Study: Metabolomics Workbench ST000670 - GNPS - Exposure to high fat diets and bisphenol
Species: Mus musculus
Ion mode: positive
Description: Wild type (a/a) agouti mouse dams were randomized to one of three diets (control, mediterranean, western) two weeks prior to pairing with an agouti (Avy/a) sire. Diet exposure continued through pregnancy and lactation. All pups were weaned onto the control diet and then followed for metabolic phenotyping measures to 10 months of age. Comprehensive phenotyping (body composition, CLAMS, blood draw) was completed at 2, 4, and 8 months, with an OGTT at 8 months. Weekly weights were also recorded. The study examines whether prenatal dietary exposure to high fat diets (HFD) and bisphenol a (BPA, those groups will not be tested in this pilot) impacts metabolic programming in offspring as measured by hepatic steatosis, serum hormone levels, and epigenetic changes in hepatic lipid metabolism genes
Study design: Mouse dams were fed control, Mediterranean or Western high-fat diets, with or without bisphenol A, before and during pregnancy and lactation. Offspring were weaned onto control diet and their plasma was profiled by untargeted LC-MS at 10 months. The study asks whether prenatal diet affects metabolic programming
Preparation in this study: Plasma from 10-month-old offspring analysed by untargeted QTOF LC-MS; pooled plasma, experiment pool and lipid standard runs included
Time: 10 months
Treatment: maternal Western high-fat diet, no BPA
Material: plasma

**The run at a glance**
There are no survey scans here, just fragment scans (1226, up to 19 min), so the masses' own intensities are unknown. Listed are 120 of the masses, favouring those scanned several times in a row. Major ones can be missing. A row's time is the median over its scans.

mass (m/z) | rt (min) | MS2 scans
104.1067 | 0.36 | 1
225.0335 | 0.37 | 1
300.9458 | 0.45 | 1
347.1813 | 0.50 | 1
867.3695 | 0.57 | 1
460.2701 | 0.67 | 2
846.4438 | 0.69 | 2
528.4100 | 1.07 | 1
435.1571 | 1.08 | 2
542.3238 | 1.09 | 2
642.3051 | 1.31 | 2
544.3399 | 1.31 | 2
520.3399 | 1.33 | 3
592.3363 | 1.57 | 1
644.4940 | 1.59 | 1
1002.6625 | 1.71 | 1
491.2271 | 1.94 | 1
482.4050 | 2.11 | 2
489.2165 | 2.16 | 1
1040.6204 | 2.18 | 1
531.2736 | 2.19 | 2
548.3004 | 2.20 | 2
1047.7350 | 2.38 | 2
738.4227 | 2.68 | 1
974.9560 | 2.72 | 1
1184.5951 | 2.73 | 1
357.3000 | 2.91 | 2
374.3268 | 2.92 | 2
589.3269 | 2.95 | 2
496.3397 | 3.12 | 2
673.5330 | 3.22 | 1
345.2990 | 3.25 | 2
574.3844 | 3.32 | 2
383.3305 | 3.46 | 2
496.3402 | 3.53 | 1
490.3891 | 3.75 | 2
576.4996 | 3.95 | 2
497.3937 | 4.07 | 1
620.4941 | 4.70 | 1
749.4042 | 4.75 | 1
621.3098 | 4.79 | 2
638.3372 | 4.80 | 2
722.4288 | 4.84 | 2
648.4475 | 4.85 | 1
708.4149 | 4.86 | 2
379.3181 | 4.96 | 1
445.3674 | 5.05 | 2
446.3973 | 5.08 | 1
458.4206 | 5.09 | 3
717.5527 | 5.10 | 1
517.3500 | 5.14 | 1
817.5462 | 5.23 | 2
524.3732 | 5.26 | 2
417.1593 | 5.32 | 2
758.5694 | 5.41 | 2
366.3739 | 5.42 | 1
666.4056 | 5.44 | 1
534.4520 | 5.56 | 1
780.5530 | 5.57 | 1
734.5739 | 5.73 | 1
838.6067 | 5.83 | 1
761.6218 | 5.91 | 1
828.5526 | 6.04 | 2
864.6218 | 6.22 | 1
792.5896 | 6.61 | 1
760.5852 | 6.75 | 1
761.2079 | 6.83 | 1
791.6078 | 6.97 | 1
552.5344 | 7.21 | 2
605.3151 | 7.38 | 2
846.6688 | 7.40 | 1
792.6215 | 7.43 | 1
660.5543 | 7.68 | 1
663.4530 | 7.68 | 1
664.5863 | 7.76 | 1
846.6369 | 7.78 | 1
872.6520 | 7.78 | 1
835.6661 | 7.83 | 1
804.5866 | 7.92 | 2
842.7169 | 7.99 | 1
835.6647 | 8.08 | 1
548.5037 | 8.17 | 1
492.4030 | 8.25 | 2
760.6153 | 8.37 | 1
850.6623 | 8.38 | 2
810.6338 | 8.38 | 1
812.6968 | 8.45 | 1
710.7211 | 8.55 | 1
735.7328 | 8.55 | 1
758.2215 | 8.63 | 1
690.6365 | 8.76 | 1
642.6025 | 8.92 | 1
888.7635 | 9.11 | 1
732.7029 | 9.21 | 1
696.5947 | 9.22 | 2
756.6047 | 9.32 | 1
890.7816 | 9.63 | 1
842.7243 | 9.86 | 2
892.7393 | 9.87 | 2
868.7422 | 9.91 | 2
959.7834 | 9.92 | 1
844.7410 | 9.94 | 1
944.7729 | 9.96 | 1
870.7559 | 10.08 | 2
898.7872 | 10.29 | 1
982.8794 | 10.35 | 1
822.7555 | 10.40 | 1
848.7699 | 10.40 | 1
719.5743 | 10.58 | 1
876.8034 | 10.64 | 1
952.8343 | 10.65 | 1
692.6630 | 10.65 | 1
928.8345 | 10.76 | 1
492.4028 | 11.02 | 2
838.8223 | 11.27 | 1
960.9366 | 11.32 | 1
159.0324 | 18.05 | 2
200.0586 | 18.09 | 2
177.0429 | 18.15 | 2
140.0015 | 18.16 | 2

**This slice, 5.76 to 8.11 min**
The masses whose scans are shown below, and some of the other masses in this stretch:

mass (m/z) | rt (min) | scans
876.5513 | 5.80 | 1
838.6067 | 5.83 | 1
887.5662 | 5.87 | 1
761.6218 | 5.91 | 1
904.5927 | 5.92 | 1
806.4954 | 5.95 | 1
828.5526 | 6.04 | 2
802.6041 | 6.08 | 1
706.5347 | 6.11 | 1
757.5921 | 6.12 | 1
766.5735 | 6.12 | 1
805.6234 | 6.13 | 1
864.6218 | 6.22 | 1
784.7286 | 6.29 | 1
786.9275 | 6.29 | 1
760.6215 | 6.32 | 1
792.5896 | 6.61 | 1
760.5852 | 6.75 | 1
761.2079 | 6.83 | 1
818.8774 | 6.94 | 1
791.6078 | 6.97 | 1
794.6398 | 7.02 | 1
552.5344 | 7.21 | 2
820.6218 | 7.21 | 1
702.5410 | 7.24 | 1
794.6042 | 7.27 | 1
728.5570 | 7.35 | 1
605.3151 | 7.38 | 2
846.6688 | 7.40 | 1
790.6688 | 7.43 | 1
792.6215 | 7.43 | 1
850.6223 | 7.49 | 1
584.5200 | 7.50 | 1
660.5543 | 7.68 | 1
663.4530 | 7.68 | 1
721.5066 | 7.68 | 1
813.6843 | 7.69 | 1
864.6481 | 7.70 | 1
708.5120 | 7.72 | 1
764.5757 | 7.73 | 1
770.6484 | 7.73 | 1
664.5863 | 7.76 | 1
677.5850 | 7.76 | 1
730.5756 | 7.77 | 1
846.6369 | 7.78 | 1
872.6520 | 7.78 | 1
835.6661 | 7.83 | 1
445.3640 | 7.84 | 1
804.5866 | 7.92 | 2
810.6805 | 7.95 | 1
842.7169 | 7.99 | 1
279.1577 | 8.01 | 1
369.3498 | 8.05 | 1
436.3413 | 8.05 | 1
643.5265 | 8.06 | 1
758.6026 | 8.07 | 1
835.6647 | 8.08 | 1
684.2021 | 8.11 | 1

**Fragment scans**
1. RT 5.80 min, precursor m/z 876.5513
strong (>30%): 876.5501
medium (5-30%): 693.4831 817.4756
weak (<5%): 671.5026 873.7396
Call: C50H80NNaO8P+; most likely C50H80NO8P as [M+Na]+. No structure assigned. Class: Glycerophospholipids.
Peaks:
  817.4756 = C47H71NaO8P+ loss of C3H9N
  876.5501 = precursor

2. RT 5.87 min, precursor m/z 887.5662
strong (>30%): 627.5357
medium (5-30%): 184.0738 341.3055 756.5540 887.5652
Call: C47H84O13P+; most likely C47H83O13P as [M+H]+. No structure assigned. Class: Glycerophospholipids.
Peaks:
  341.3055 = C21H41O3+
  627.5357 = C41H71O4+
  887.5652 = precursor

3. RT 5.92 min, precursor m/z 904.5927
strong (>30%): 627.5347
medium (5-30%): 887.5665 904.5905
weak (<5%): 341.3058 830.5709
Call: Comes out with scan 2, and together they fit one molecule, C47H83O13P, as [M+H]+ there and [M+NH4]+ here. [M+NH4]+ of PI 38:4, C47H83O13P (rule-based lipid annotation).
Peaks:
  341.3058 = C21H41O3+
  627.5347 = C41H71O4+
  887.5665 = C47H84O13P+ loss of NH3
  904.5905 = precursor

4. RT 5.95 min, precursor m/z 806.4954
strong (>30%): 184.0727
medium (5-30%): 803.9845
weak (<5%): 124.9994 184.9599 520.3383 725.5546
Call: Best ion formula, uncertain: C42H74NNaO10P+. Another ion of the same compound would help confirm this.

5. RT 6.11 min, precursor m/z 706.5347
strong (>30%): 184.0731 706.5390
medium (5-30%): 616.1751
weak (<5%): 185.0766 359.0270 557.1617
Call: Lipid: PC 30:0 (C38H76NO8P, [M+H]+). Only the total of carbons and double bonds is known.
Peaks:
  184.0731 = C5H15NO4P+
  706.5390 = precursor

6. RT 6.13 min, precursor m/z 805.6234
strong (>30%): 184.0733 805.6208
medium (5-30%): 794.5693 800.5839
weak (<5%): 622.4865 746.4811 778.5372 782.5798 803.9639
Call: C47H86N2O6P+; most likely C47H85N2O6P as [M+H]+. No structure assigned.
Peaks:
  184.0733 = C5H15NO4P+
  805.6208 = precursor

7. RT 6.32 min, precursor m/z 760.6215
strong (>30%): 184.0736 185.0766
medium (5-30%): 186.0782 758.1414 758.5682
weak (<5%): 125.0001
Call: Lipid: PC O-35:1 (C43H86NO7P, [M+H]+). Sum composition; the individual chains are not resolved.
Peaks:
  184.0736 = C5H15NO4P+

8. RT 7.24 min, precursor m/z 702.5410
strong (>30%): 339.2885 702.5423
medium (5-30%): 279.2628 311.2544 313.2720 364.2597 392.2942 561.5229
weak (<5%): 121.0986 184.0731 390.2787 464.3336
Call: Composition C39H77NO7P+; not identified further. Class: Glycerophospholipids.
Peaks:
  184.0731 = C5H15NO4P+
  313.2720 = C19H37O3+
  339.2885 = C21H39O3+
  364.2597 = C18H39NO4P+
  390.2787 = C20H41NO4P+
  392.2942 = C20H43NO4P+
  561.5229 = C37H69O3+ loss of C2H8NO4P
  702.5423 = precursor

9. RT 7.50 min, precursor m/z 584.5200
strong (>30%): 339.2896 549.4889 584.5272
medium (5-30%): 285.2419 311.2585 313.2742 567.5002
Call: C35H70NO5+; most likely C35H66O5 as [M+NH4]+. No structure assigned. Class: Glycerolipids.
Peaks:
  285.2419 = C17H33O3+
  311.2585 = C19H35O3+
  313.2742 = C19H37O3+
  339.2896 = C21H39O3+
  549.4889 = C35H65O4+ loss of H2O + NH3
  567.5002 = C35H67O5+ loss of NH3
  584.5272 = precursor

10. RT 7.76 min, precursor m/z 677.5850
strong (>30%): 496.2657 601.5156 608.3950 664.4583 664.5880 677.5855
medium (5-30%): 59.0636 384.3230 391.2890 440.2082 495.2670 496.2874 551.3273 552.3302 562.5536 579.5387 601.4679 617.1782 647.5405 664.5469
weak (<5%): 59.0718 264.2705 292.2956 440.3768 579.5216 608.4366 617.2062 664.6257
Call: Best ion formula, uncertain: C41H77N2O5+. This scan alone may not settle the call. Much of the strong signal is not assigned to this ion.

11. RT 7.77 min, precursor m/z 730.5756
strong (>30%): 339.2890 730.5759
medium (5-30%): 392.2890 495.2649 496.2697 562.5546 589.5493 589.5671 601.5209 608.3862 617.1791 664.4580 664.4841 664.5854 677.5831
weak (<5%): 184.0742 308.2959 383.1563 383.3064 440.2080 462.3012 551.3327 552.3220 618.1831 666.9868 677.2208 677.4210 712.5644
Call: Best ion formula, uncertain: C41H81NO7P+.

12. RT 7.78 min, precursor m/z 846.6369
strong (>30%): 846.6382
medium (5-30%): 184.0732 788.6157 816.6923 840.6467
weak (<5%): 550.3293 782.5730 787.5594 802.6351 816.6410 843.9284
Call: Best ion formula, uncertain: C48H90NNaO7P+. This scan alone may not settle the call.

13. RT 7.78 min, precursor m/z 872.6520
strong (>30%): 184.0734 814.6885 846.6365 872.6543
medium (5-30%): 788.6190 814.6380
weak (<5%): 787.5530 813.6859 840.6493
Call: A weak lead: PC O-44:8, C52H90NO7P, [M+H]+.
Peaks:
  184.0734 = C5H15NO4P+
  846.6365 = C50H89NO7P+ loss of C2H2
  872.6543 = precursor

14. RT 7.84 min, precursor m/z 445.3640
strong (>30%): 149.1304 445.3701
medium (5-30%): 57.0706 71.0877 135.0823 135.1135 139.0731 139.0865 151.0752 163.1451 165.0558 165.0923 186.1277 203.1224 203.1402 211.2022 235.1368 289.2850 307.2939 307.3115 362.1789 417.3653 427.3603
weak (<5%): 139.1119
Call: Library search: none. Formula: undetermined. By mass alone: 165.0923 C10H13O2+, 57.0706 C4H9+.

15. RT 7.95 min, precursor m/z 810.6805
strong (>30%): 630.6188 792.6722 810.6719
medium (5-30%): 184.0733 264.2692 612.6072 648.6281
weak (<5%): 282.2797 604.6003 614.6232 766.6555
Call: A weak lead: HexCer 42:2;O2, C48H91NO8, [M+H]+.
Peaks:
  264.2692 = C18H34N+
  612.6072 = C42H78NO+ loss of C6H14O7
  630.6188 = C42H80NO2+ loss of C6H12O6
  648.6281 = C42H82NO3+ loss of C6H10O5
  766.6555 = C46H88NO7+ loss of C2H4O
  792.6722 = C48H90NO7+ loss of H2O

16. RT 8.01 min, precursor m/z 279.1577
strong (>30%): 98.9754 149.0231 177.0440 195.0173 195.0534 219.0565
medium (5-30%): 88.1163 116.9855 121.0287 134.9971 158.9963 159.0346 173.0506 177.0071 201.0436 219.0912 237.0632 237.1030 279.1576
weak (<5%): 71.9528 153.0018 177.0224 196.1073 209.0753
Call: C16H23O4+; most likely C16H22O4 as [M+H]+. No structure assigned. Much of the strong signal is not assigned to this ion.

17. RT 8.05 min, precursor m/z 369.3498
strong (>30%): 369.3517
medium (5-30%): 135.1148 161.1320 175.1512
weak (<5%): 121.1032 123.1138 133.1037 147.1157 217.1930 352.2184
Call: Composition C27H45+; not identified further. This scan alone may not settle the call.

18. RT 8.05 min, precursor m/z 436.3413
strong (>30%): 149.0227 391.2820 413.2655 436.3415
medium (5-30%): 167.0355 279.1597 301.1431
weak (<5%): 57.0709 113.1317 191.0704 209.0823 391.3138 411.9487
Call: Composition C26H46NO4+; not identified further. This scan alone may not settle the call.

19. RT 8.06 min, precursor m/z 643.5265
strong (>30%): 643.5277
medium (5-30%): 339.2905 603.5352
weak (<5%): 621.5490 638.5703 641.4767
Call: Best ion formula, uncertain: C39H72NaO5+.
Peaks:
  339.2905 = C21H39O3+
  643.5277 = precursor

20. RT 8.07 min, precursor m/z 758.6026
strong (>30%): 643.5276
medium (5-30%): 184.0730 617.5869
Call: Best ion formula, uncertain: C43H85NO7P+. This scan alone may not settle the call.

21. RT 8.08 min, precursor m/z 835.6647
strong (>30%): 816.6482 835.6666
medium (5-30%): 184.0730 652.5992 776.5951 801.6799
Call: Likely the lipid SM 42:2;O2 (C47H93N2O6P, [M+Na]+).
Peaks:
  776.5951 = C44H84NNaO6P+ loss of C3H9N
  835.6666 = precursor

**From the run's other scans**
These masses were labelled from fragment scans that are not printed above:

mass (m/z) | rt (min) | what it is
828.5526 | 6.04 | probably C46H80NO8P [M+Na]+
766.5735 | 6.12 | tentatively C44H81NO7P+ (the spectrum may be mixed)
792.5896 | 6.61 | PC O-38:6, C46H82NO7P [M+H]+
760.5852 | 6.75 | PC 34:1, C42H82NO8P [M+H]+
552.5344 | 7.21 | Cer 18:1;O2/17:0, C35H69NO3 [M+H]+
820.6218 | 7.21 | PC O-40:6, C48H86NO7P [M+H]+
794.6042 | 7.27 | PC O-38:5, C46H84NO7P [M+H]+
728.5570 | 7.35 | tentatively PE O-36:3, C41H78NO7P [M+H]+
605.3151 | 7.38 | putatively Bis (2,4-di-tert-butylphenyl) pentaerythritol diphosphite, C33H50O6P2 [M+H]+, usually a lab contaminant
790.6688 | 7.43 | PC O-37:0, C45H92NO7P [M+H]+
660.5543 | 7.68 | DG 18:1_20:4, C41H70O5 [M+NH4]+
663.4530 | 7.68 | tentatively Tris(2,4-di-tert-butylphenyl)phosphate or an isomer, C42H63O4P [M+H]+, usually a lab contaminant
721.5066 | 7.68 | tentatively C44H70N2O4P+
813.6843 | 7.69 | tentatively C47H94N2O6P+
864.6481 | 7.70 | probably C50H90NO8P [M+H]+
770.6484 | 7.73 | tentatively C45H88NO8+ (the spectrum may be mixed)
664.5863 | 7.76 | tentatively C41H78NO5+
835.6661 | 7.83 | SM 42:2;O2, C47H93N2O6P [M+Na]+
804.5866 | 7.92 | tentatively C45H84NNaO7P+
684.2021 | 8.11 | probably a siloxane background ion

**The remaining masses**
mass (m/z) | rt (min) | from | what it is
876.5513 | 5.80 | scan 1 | probably C50H80NO8P [M+Na]+
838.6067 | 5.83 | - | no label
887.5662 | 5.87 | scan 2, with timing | probably [M+H]+ of the molecule that gives 904.5927 (PI 38:4)
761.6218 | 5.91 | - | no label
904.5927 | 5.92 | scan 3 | PI 38:4, C47H83O13P [M+NH4]+
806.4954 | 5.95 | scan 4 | tentatively C42H74NNaO10P+
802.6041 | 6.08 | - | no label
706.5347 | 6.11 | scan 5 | PC 30:0, C38H76NO8P [M+H]+
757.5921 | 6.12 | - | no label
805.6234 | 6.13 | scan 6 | probably C47H85N2O6P [M+H]+
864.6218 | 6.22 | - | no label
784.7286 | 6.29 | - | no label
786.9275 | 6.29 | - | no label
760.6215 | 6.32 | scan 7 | PC O-35:1, C43H86NO7P [M+H]+
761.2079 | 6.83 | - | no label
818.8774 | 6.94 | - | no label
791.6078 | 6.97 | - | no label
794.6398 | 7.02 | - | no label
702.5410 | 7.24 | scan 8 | C39H77NO7P+
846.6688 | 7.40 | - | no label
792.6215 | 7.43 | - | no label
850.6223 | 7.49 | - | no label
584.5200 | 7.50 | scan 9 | probably C35H66O5 [M+NH4]+
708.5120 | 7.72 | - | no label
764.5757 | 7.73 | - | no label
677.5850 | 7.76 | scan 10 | tentatively C41H77N2O5+ (the spectrum may be mixed)
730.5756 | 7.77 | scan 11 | tentatively C41H81NO7P+
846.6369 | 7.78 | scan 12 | tentatively C48H90NNaO7P+
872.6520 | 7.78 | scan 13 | tentatively PC O-44:8, C52H90NO7P [M+H]+
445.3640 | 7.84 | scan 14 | no label
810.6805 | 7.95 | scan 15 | tentatively HexCer 42:2;O2, C48H91NO8 [M+H]+
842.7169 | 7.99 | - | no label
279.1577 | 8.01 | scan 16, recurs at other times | probably C16H22O4 [M+H]+ (the spectrum may be mixed) (perhaps background, or a peak's tail)
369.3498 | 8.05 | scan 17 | probably C27H45+
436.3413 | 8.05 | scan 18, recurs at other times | probably C26H46NO4+ (perhaps background, or a peak's tail)
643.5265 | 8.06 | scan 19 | tentatively C39H72NaO5+
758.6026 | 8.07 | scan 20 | tentatively C43H85NO7P+
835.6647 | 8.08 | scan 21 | likely SM 42:2;O2, C47H93N2O6P [M+Na]+

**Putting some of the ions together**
- At 5.92 min, 2 masses probably come from one molecule, PI 38:4 (C47H83O13P): 904.5927 [M+NH4]+ and 887.5662 [M+H]+.